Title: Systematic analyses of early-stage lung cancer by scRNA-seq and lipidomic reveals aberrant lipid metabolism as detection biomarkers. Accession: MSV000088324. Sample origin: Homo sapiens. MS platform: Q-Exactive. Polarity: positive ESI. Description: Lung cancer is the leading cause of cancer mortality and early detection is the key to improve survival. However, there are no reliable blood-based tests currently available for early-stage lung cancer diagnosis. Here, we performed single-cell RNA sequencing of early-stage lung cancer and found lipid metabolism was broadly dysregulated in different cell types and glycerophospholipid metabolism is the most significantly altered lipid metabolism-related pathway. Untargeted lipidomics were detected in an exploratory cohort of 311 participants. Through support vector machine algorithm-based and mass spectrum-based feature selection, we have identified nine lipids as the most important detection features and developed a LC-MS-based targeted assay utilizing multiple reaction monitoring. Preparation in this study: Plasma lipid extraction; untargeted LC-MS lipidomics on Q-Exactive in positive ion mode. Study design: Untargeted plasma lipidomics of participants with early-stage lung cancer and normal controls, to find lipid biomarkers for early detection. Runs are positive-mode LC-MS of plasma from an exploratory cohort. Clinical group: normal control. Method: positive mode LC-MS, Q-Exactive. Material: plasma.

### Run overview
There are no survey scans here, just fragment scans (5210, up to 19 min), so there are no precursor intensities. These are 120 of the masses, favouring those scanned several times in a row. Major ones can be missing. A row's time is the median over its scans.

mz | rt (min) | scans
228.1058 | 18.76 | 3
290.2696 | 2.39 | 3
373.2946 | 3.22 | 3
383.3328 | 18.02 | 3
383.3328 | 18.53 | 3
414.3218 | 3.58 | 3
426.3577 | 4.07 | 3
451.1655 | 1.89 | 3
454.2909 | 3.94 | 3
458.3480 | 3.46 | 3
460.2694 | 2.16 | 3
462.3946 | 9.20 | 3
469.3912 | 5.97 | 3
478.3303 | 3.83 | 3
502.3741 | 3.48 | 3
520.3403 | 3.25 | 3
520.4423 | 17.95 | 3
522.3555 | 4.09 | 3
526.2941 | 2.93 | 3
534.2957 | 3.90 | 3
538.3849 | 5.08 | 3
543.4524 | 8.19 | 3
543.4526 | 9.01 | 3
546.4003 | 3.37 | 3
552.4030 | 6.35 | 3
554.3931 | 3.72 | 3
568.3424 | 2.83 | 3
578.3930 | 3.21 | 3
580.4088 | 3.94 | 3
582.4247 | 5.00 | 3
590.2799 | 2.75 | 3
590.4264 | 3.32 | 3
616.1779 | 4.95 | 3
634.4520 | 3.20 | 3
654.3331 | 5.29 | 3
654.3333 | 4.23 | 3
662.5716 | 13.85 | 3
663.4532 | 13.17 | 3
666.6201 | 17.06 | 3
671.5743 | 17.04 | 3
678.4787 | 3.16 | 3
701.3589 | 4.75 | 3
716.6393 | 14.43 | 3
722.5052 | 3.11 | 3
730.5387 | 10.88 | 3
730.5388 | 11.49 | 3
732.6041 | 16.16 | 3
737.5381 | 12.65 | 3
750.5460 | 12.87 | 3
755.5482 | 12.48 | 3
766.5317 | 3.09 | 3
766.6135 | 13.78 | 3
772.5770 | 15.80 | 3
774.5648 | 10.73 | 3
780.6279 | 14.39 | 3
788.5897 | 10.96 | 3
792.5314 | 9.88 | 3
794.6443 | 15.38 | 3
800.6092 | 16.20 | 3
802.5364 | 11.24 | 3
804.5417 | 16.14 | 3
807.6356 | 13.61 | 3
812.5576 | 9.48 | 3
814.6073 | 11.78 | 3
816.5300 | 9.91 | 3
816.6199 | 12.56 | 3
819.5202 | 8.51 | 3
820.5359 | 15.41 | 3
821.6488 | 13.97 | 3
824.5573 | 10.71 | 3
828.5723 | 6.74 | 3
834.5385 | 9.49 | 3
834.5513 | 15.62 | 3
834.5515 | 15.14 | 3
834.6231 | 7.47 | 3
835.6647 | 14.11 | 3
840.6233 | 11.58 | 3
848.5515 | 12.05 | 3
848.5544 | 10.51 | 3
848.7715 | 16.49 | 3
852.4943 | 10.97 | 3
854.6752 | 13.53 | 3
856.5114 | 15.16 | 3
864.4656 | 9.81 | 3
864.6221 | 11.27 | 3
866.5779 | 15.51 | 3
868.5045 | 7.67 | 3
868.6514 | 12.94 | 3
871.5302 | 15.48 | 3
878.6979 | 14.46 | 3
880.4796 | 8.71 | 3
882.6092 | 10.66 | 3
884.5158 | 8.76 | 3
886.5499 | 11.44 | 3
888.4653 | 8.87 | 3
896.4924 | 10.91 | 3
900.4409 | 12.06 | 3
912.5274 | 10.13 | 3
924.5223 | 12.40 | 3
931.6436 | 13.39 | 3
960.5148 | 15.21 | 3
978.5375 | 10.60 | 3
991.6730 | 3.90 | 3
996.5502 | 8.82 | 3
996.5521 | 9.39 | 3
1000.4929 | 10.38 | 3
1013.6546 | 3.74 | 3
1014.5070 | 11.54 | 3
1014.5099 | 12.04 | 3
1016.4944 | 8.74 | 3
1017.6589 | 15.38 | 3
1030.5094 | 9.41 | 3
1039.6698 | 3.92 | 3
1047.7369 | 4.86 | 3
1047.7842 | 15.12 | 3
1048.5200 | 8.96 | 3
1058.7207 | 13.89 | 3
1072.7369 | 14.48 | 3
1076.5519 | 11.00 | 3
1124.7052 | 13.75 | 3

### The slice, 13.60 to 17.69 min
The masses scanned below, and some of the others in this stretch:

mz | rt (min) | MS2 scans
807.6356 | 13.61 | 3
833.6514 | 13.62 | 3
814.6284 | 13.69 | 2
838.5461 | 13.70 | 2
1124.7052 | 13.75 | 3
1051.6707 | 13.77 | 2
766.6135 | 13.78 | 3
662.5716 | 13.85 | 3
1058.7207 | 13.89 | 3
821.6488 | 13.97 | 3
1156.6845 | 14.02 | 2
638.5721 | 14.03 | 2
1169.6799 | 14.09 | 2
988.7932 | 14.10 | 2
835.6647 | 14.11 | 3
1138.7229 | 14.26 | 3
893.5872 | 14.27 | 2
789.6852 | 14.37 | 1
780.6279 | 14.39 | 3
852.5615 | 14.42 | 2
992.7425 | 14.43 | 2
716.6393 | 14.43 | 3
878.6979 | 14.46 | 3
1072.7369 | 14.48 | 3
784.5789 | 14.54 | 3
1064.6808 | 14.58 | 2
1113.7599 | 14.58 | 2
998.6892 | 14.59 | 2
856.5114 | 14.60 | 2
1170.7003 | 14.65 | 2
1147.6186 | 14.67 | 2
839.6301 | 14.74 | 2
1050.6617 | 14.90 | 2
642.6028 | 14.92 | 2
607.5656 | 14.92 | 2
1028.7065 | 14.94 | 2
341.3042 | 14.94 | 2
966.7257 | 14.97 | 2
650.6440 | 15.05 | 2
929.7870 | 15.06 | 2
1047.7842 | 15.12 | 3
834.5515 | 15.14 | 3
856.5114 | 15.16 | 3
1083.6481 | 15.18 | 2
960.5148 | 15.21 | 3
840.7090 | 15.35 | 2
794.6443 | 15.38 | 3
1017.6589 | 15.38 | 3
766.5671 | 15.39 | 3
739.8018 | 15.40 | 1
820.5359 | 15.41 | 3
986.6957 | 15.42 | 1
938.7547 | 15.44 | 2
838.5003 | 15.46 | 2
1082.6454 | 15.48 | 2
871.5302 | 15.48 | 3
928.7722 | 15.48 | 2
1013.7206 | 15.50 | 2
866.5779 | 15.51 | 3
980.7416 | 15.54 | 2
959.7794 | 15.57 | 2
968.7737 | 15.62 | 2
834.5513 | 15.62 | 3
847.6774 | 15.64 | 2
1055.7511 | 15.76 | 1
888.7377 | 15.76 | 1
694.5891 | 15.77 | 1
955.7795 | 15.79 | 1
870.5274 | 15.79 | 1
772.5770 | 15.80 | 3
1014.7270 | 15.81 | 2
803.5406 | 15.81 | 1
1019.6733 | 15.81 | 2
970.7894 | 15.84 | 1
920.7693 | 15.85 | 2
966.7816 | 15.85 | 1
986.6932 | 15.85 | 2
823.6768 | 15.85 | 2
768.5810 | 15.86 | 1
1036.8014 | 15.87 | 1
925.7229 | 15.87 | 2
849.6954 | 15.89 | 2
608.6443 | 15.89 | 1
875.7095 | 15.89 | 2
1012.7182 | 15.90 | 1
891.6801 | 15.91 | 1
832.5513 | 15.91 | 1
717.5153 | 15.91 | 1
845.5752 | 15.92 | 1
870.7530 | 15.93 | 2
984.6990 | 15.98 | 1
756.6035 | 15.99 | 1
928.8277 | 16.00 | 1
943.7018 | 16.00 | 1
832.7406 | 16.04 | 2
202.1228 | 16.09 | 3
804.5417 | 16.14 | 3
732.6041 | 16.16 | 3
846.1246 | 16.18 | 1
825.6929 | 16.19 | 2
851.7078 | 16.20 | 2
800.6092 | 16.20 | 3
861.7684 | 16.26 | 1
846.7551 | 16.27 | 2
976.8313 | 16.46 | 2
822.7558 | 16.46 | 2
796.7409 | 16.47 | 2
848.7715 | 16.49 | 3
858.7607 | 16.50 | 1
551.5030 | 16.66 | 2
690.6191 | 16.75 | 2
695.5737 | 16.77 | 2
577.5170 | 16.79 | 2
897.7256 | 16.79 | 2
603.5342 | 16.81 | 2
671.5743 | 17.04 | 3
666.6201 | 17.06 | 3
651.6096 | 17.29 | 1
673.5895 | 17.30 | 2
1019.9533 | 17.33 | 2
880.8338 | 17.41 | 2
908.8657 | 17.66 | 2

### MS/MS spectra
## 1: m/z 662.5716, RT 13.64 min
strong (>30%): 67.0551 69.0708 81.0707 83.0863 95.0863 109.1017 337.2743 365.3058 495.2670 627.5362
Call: diacylglycerol; DG 18:2_20:2; C41H72O5; [M+NH4]+.
Peak formulas, by exact mass: 627.5362: C41H71O4+ (H2O + NH3 lost) | 365.3058: C23H41O3+ | 337.2743: C21H37O3+ | 109.1017: C8H13+ | 95.0863: C7H11+ | 83.0863: C6H11+ | 81.0707: C6H9+ | 69.0708: C5H9+ | 67.0551: C5H7+

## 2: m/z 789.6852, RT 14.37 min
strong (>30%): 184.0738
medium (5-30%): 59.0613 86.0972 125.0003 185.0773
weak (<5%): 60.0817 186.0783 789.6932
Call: Fragments are those of a sphingomyelin. Mass fits SM 40:0;O2, C45H93N2O6P, as [M+H]+.
Peak formulas, by exact mass: 789.6932: precursor | 86.0972: C5H12N+ | 59.0613: C2H7N2+

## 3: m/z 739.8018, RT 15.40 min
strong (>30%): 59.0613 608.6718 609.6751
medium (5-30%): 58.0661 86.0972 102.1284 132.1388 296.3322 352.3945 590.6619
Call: Low-mass fragments fit 132.1388 C7H18NO+, 102.1284 C6H16N+, 86.0972 C5H12N+, 59.0613 C2H7N2+, 58.0661 C3H8N+. No formula scored well. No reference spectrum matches.

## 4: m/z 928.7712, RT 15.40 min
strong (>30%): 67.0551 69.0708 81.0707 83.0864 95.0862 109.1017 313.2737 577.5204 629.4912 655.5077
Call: Best ion formula, uncertain: C50H106NO13+. The call may need more than this one scan.
Peak formulas, by exact mass: 655.5077: C34H71O11+ | 313.2737: C19H37O3+ | 109.1017: C8H13+ | 95.0862: C7H11+ | 83.0864: C6H11+ | 81.0707: C6H9+ | 69.0708: C5H9+ | 67.0551: C5H7+

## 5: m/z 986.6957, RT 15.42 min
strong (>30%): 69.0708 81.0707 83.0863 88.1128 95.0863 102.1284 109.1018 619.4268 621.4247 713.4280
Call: Low-mass fragments fit 109.1018 C8H13+, 102.1284 C6H16N+, 95.0863 C7H11+, 88.1128 C5H14N+, 83.0863 C6H11+, 81.0707 C6H9+, 69.0708 C5H9+. No formula scored well. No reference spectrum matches.

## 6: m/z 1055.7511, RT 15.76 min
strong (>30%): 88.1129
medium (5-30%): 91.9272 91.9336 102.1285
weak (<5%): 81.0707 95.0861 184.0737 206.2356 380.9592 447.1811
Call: Low-mass fragments fit 102.1285 C6H16N+, 88.1129 C5H14N+. No formula scored well. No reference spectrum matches.

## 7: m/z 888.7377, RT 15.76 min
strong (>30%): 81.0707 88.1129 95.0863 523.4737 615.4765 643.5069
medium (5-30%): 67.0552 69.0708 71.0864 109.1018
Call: Best ion formula, uncertain: C58H98NO5+. This ion alone may not settle the call.
Peak formulas, by exact mass: 643.5069: C44H67O3+ | 615.4765: C42H63O3+ | 523.4737: C33H63O4+ | 109.1018: C8H13+ | 95.0863: C7H11+ | 88.1129: C5H14N+ | 81.0707: C6H9+ | 71.0864: C5H11+ | 69.0708: C5H9+ | 67.0552: C5H7+

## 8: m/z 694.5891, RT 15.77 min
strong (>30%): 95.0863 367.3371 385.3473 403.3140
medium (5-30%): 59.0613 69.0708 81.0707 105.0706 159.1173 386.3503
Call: Best ion formula, uncertain: C43H81ClNO3+.
Peak formulas, by exact mass: 367.3371: C27H43+ | 159.1173: C12H15+ | 105.0706: C8H9+ | 95.0863: C7H11+ | 81.0707: C6H9+ | 69.0708: C5H9+

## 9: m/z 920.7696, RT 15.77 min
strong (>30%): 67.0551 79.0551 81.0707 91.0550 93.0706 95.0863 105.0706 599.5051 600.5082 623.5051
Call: Level 3: TG 56:8 | C59H98O6 | [M+NH4]+. Sum composition; the individual chains are not resolved.
Peak formulas, by exact mass: 623.5051: C41H67O4+ | 599.5051: C39H67O4+ | 105.0706: C8H9+ | 95.0863: C7H11+ | 93.0706: C7H9+ | 91.0550: C7H7+ | 81.0707: C6H9+ | 79.0551: C6H7+ | 67.0551: C5H7+

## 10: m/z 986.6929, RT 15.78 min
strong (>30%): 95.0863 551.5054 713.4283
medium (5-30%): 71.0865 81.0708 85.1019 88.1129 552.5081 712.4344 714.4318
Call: Low-mass fragments fit 95.0863 C7H11+, 88.1129 C5H14N+, 85.1019 C6H13+, 81.0708 C6H9+, 71.0865 C5H11+. No formula scored well. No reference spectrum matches.

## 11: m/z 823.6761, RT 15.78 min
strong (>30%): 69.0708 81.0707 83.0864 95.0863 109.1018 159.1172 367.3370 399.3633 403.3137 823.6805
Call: Best ion formula, uncertain: C51H92NaO6+.
Peak formulas, by exact mass: 823.6805: precursor | 159.1172: C12H15+ | 109.1018: C8H13+ | 95.0863: C7H11+ | 83.0864: C6H11+ | 81.0707: C6H9+ | 69.0708: C5H9+

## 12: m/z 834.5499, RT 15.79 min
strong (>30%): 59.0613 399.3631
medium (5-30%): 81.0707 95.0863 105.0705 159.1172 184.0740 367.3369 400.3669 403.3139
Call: Low-mass fragments fit 105.0705 C8H9+, 95.0863 C7H11+, 81.0707 C6H9+, 59.0613 C2H7N2+. No formula scored well. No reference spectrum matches.

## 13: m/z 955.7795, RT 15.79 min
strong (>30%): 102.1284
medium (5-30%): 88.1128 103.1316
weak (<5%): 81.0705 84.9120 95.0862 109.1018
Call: Best ion formula, uncertain: C63H103O6+. This ion alone may not settle the call. Some main peaks are unassigned, so the spectrum may be mixed.

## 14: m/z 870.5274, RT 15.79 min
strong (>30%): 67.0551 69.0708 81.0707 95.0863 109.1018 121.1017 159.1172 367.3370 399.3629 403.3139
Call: Low-mass fragments fit 109.1018 C8H13+, 95.0863 C7H11+, 81.0707 C6H9+, 69.0708 C5H9+, 67.0551 C5H7+. No formula scored well. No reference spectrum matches.

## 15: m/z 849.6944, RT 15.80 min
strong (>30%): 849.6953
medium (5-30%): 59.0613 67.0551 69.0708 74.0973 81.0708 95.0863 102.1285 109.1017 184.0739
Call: Low-mass fragments fit 109.1017 C8H13+, 102.1285 C6H16N+, 95.0863 C7H11+, 81.0708 C6H9+, 74.0973 C4H12N+, 69.0708 C5H9+, 67.0551 C5H7+, 59.0613 C2H7N2+. No formula scored well. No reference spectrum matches.

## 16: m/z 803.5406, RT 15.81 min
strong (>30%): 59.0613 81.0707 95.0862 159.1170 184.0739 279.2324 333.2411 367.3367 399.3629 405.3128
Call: Best ion formula, uncertain: C46H77NO8P+. What was isolated is the M+1 isotope of that ion.

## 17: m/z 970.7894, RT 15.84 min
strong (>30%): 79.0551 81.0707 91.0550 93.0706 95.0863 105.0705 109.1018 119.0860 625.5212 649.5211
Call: Best ion formula, uncertain: C63H104NO6+.
Peak formulas, by exact mass: 649.5211: C43H69O4+ | 625.5212: C41H69O4+ | 119.0860: C9H11+ | 109.1018: C8H13+ | 105.0705: C8H9+ | 95.0863: C7H11+ | 93.0706: C7H9+ | 91.0550: C7H7+ | 81.0707: C6H9+ | 79.0551: C6H7+

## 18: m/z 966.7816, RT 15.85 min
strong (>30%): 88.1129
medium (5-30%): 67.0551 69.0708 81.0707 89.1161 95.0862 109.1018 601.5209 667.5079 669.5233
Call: Low-mass fragments fit 109.1018 C8H13+, 95.0862 C7H11+, 88.1129 C5H14N+, 81.0707 C6H9+, 69.0708 C5H9+, 67.0551 C5H7+. No formula scored well. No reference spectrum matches.

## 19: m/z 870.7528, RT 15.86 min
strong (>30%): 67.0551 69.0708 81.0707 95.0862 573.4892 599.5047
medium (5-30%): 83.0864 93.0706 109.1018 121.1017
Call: Lipid: TG 52:5 (C55H96O6, [M+NH4]+).
Peak formulas, by exact mass: 599.5047: C39H67O4+ | 573.4892: C37H65O4+ | 121.1017: C9H13+ | 109.1018: C8H13+ | 95.0862: C7H11+ | 93.0706: C7H9+ | 83.0864: C6H11+ | 81.0707: C6H9+ | 69.0708: C5H9+ | 67.0551: C5H7+

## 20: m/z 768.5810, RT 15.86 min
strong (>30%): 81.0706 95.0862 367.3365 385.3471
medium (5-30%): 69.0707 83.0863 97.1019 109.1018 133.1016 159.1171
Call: Best ion formula, uncertain: C40H82NO12+. The call may need more than this one scan.
Candidates for C40H78O12 [M+NH4]+, with the chance of each: CCCCCCCCCCCC(=O)OCCOCCOCCOCCOCCOCCOCCOCCOCCOC(=O)CCCCCCCCC (0.23) | something else (0.77)
Peak formulas, by exact mass: 385.3471: C27H45O+ | 367.3365: C27H43+ | 159.1171: C12H15+ | 133.1016: C10H13+ | 109.1018: C8H13+ | 97.1019: C7H13+ | 95.0862: C7H11+ | 83.0863: C6H11+ | 81.0706: C6H9+ | 69.0707: C5H9+

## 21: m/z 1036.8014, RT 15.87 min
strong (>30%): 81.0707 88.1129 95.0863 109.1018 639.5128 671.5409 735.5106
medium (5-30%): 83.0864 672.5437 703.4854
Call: Low-mass fragments fit 109.1018 C8H13+, 95.0863 C7H11+, 88.1129 C5H14N+, 83.0864 C6H11+, 81.0707 C6H9+. No formula scored well. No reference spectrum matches.

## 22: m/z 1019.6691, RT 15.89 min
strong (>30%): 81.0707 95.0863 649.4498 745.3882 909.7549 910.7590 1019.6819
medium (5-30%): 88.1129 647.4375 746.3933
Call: Low-mass fragments fit 95.0863 C7H11+, 88.1129 C5H14N+, 81.0707 C6H9+. No formula scored well. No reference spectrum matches.

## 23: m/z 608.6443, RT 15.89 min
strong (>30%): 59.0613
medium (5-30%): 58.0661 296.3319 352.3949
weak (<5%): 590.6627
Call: Low-mass fragments fit 59.0613 C2H7N2+, 58.0661 C3H8N+. Candidate ion formulas, none certain: C39H82N3O+, score 0.39. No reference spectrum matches.

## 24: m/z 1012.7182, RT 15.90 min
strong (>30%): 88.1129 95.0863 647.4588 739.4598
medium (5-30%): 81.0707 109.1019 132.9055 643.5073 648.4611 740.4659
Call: Low-mass fragments fit 109.1019 C8H13+, 95.0863 C7H11+, 88.1129 C5H14N+, 81.0707 C6H9+. No formula scored well. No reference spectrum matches.

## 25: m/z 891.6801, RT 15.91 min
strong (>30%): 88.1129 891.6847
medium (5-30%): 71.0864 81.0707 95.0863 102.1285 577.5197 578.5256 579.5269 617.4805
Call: Elutes with scan 19, and the two masses fit one molecule, C55H96O6, as [M+NH4]+ there and [M+K]+ here. Without that clue: Best ion formula, uncertain: C53H97KNaO6+. This ion alone may not settle the call.
Peak formulas, by exact mass: 891.6847: precursor | 617.4805: C36H66NaO6+ | 95.0863: C7H11+ | 81.0707: C6H9+ | 71.0864: C5H11+

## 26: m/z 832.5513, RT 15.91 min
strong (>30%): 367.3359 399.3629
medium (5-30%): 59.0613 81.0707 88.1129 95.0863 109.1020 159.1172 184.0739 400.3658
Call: Low-mass fragments fit 109.1020 C8H13+, 95.0863 C7H11+, 88.1129 C5H14N+, 81.0707 C6H9+, 59.0613 C2H7N2+. No formula scored well. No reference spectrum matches.

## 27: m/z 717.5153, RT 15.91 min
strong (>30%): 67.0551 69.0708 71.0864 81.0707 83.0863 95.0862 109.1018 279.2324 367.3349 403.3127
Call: Low-mass fragments fit 109.1018 C8H13+, 95.0862 C7H11+, 83.0863 C6H11+, 81.0707 C6H9+, 71.0864 C5H11+, 69.0708 C5H9+, 67.0551 C5H7+. No formula scored well. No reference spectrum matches.

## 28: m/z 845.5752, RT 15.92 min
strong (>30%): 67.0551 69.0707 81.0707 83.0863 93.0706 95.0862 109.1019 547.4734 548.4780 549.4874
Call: Low-mass fragments fit 109.1019 C8H13+, 95.0862 C7H11+, 93.0706 C7H9+, 83.0863 C6H11+, 81.0707 C6H9+, 69.0707 C5H9+, 67.0551 C5H7+. No formula scored well. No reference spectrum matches.

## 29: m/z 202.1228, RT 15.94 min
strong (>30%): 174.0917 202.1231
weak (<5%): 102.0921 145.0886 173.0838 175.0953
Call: [M+H]+ of C13H15NO; best candidate, uncertain: 6-ethoxy-2,4-dimethylquinoline, CCOc1ccc2nc(C)cc(C)c2c1.
Candidates for C13H15NO [M+H]+, with the chance of each: 6-ethoxy-2,4-dimethylquinoline, CCOc1ccc2nc(C)cc(C)c2c1 (0.66) | something else (0.34)
Peak formulas, by exact mass: 202.1231: precursor | 174.0917: C11H12NO+ (C2H4 lost)

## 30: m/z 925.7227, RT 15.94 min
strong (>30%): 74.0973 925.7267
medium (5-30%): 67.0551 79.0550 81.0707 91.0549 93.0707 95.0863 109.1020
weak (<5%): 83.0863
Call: Comes out with scan 9, and the two masses fit one molecule, C59H98O6, as [M+NH4]+ there and [M+Na]+ here. That would make the ion C59H98NaO6+.
Peak formulas, by exact mass: 925.7267: precursor | 109.1020: C8H13+ | 95.0863: C7H11+ | 93.0707: C7H9+ | 91.0549: C7H7+ | 83.0863: C6H11+ | 81.0707: C6H9+ | 79.0550: C6H7+ | 67.0551: C5H7+

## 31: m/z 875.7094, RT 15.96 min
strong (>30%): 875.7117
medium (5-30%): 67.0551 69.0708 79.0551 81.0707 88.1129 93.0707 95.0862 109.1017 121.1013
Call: Appears at about the same time as scan 19, and together they fit one molecule, C55H96O6, as [M+NH4]+ there and [M+Na]+ here. That would make the ion C55H96NaO6+.
Peak formulas, by exact mass: 875.7117: precursor | 121.1013: C9H13+ | 109.1017: C8H13+ | 95.0862: C7H11+ | 93.0707: C7H9+ | 81.0707: C6H9+ | 79.0551: C6H7+ | 69.0708: C5H9+ | 67.0551: C5H7+

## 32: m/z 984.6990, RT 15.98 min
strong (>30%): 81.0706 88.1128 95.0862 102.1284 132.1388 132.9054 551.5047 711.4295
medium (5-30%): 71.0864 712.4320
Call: Low-mass fragments fit 132.1388 C7H18NO+, 102.1284 C6H16N+, 95.0862 C7H11+, 88.1128 C5H14N+, 81.0706 C6H9+, 71.0864 C5H11+. No formula scored well. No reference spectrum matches.

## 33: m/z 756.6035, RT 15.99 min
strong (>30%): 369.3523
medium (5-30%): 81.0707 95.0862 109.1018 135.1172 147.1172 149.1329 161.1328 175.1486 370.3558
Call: Low-mass fragments fit 109.1018 C8H13+, 95.0862 C7H11+, 81.0707 C6H9+. Candidate ion formulas, none certain: C43H82NO9+, score 0.13. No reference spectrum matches.

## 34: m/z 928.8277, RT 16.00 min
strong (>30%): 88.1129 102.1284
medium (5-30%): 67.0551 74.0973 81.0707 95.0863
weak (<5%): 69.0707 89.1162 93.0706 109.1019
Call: Best ion formula, uncertain: C59H110NO6+.
Peak formulas, by exact mass: 95.0863: C7H11+ | 81.0707: C6H9+ | 67.0551: C5H7+

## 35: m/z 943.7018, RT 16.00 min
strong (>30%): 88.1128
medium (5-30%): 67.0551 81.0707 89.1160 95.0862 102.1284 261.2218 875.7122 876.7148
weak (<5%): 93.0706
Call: Low-mass fragments fit 102.1284 C6H16N+, 95.0862 C7H11+, 88.1128 C5H14N+, 81.0707 C6H9+, 67.0551 C5H7+. No formula scored well. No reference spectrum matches.

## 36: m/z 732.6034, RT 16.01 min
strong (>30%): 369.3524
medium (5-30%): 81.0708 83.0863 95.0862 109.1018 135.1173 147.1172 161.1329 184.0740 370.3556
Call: Low-mass fragments fit 109.1018 C8H13+, 95.0862 C7H11+, 83.0863 C6H11+, 81.0708 C6H9+. Candidate ion formulas, none certain: C41H82NO9+, score 0.24. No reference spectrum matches.

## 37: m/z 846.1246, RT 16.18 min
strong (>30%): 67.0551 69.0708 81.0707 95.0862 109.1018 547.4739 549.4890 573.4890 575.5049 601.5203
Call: Low-mass fragments fit 109.1018 C8H13+, 95.0862 C7H11+, 81.0707 C6H9+, 69.0708 C5H9+, 67.0551 C5H7+. No formula scored well. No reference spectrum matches.

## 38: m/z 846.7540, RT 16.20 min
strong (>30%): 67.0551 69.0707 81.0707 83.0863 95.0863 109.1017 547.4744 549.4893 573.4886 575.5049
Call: Composition C53H100NO6+; not identified further.
Peak formulas, by exact mass: 575.5049: C37H67O4+ | 573.4886: C37H65O4+ | 549.4893: C35H65O4+ | 547.4744: C35H63O4+ | 109.1017: C8H13+ | 95.0863: C7H11+ | 83.0863: C6H11+ | 81.0707: C6H9+ | 69.0707: C5H9+ | 67.0551: C5H7+

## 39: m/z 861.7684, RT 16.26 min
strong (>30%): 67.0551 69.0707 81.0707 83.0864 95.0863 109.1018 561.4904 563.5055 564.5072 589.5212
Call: Best ion formula, uncertain: C53H101N2O6+. This ion alone may not settle the call.
Peak formulas, by exact mass: 564.5072: C35H66NO4+ | 109.1018: C8H13+ | 95.0863: C7H11+ | 83.0864: C6H11+ | 81.0707: C6H9+ | 69.0707: C5H9+ | 67.0551: C5H7+

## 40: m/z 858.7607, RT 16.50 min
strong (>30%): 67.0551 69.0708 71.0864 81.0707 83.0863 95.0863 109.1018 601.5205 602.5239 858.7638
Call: Composition C52H101NNaO6+; not identified further. This ion alone may not settle the call.
Peak formulas, by exact mass: 858.7638: precursor | 601.5205: C37H70NaO4+ | 109.1018: C8H13+ | 95.0863: C7H11+ | 83.0863: C6H11+ | 81.0707: C6H9+ | 71.0864: C5H11+ | 69.0708: C5H9+ | 67.0551: C5H7+

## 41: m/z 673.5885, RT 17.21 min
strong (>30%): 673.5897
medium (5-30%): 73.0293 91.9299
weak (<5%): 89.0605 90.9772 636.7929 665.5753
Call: Composition C45H78NaO2+; not identified further. This ion alone may not settle the call.

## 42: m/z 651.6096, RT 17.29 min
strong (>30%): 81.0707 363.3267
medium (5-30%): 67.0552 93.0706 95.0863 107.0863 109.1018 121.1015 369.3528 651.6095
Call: A weak lead: CE 18:1, C45H78O2, [M+H]+.
Peak formulas, by exact mass: 651.6095: precursor | 369.3528: C27H45+ | 363.3267: C24H43O2+ | 121.1015: C9H13+ | 109.1018: C8H13+ | 107.0863: C8H11+ | 95.0863: C7H11+ | 93.0706: C7H9+ | 81.0707: C6H9+ | 67.0552: C5H7+

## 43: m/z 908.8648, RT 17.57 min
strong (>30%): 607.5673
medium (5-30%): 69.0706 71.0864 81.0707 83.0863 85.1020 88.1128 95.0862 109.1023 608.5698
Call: Composition C57H114NO6+; not identified further. Likely class: Glycerolipids.
Peak formulas, by exact mass: 607.5673: C39H75O4+ | 109.1023: C8H13+ | 95.0862: C7H11+ | 85.1020: C6H13+ | 83.0863: C6H11+ | 81.0707: C6H9+ | 71.0864: C5H11+ | 69.0706: C5H9+

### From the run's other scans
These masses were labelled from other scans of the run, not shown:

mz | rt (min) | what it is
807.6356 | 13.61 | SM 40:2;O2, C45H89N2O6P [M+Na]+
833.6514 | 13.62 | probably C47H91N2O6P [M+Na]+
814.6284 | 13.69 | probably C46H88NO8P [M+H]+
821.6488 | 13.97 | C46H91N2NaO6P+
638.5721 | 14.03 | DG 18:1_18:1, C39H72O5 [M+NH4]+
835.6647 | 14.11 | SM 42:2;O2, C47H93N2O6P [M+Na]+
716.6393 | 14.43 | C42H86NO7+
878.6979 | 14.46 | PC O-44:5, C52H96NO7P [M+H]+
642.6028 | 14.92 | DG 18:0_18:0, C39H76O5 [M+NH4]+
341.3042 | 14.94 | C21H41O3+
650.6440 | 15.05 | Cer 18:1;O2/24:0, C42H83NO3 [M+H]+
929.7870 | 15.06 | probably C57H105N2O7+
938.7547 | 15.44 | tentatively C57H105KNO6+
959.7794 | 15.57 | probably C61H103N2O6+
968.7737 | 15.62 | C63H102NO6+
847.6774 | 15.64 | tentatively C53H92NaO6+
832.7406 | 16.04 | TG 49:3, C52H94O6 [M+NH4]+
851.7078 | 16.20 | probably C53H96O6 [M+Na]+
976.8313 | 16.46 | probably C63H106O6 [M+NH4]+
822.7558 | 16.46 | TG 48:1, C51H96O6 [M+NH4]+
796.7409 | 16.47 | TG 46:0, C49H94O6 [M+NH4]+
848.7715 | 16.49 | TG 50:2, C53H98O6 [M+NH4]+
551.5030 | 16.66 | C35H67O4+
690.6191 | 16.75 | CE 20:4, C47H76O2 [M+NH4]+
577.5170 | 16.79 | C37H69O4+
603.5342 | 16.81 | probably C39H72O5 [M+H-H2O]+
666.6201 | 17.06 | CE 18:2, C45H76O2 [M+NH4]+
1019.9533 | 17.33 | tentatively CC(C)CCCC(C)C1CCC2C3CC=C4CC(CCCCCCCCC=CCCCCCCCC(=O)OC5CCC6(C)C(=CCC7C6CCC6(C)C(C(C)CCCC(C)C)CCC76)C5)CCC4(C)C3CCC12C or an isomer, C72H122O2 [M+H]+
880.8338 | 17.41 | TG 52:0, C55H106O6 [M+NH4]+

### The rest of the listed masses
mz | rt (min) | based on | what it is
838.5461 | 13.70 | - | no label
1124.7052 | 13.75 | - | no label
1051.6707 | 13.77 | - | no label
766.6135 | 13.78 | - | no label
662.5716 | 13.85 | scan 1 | DG 18:2_20:2, C41H72O5 [M+NH4]+
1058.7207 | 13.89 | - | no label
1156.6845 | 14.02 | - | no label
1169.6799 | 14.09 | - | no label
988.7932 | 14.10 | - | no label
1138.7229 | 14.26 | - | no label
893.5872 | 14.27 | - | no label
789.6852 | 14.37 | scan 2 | SM 40:0;O2, C45H93N2O6P [M+H]+
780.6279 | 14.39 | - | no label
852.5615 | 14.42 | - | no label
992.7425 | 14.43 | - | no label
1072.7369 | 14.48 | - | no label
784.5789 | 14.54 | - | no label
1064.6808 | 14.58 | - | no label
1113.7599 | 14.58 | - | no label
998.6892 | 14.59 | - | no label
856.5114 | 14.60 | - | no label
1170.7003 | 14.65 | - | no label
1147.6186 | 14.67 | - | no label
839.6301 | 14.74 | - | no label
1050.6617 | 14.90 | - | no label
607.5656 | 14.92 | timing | probably [M+H-H2O]+ of the molecule that gives 642.6028 (DG 18:0_18:0)
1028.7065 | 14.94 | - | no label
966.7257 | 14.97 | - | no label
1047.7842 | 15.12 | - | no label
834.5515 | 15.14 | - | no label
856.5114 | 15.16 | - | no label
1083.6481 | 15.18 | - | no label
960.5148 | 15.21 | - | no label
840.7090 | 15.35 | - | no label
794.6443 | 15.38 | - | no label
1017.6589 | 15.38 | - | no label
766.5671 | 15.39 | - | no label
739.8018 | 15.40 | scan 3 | no label
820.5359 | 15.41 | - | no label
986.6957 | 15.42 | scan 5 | no label
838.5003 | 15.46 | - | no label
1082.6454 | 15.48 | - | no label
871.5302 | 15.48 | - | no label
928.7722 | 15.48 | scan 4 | tentatively C50H106NO13+
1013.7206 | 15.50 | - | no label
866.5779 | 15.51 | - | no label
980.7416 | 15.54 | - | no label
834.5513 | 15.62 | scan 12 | no label
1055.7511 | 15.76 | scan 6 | no label
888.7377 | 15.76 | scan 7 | tentatively C58H98NO5+
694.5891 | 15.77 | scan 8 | tentatively C43H81ClNO3+
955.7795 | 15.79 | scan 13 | tentatively C63H103O6+ (the spectrum may be mixed)
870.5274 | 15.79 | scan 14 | no label
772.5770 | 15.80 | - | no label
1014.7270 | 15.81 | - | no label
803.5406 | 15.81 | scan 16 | perhaps an isotope peak of C46H77NO8P+
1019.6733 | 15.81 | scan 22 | no label
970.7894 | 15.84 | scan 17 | tentatively C63H104NO6+
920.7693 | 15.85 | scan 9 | TG 56:8, C59H98O6 [M+NH4]+
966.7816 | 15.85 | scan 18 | no label
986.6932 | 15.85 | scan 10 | no label
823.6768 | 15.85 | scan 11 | tentatively C51H92NaO6+
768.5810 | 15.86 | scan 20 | tentatively C40H82NO12+
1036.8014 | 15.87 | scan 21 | no label
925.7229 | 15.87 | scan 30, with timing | probably [M+Na]+ of the molecule that gives 920.7693 (TG 56:8)
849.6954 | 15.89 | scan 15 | no label
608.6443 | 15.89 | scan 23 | no label
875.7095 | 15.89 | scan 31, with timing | probably [M+Na]+ of the molecule that gives 870.7530 (TG 52:5)
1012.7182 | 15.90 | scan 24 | no label
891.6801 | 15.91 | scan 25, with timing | tentatively C53H97KNaO6+, though it may just be [M+K]+ of the molecule that gives 870.7530 (TG 52:5)
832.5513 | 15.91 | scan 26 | no label
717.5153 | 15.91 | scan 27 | no label
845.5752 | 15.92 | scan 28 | no label
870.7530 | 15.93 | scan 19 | TG 52:5, C55H96O6 [M+NH4]+
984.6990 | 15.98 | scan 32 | no label
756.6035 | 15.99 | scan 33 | no label
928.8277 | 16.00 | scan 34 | tentatively C59H110NO6+
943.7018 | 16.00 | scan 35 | no label
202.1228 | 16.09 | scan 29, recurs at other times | tentatively 6-ethoxy-2,4-dimethylquinoline, C13H15NO [M+H]+ (perhaps background, or a peak's tail)
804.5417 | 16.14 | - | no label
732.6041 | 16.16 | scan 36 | no label
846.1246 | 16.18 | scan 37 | no label
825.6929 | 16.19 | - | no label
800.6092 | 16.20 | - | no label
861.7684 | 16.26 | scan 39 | tentatively C53H101N2O6+
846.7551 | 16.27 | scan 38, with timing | probably [M+NH4]+ of the molecule that gives 851.7078 (C53H96O6)
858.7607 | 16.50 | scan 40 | probably C52H101NNaO6+
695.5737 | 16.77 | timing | probably [M+Na]+ of the molecule that gives 690.6191 (CE 20:4)
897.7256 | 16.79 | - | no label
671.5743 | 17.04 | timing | probably [M+Na]+ of the molecule that gives 666.6201 (CE 18:2)
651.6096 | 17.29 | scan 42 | tentatively CE 18:1, C45H78O2 [M+H]+
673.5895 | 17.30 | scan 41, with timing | probably [M+Na]+ of the molecule that gives 651.6096 (tentatively CE 18:1)
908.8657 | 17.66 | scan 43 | C57H114NO6+

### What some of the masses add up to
- At 14.92 min, 2 masses probably come from one molecule, DG 18:0_18:0 (C39H76O5): 642.6028 [M+NH4]+ and 607.5656 [M+H-H2O]+.
- At 15.85 min, 2 masses probably come from one molecule, TG 56:8 (C59H98O6): 920.7693 [M+NH4]+ and 925.7229 [M+Na]+.
- At 15.93 min, 2 masses probably come from one molecule, TG 52:5 (C55H96O6): 870.7530 [M+NH4]+ and 875.7095 [M+Na]+.
- At 16.20 min, 2 masses probably come from one molecule, C53H96O6: 851.7078 [M+Na]+ and 846.7551 [M+NH4]+.
- At 16.75 min, 2 masses probably come from one molecule, CE 20:4 (C47H76O2): 690.6191 [M+NH4]+ and 695.5737 [M+Na]+.
- At 17.06 min, 2 masses probably come from one molecule, CE 18:2 (C45H76O2): 666.6201 [M+NH4]+ and 671.5743 [M+Na]+.
- At 17.29 min, 2 masses probably come from one molecule, tentatively CE 18:1 (C45H78O2): 651.6096 [M+H]+ and 673.5895 [M+Na]+.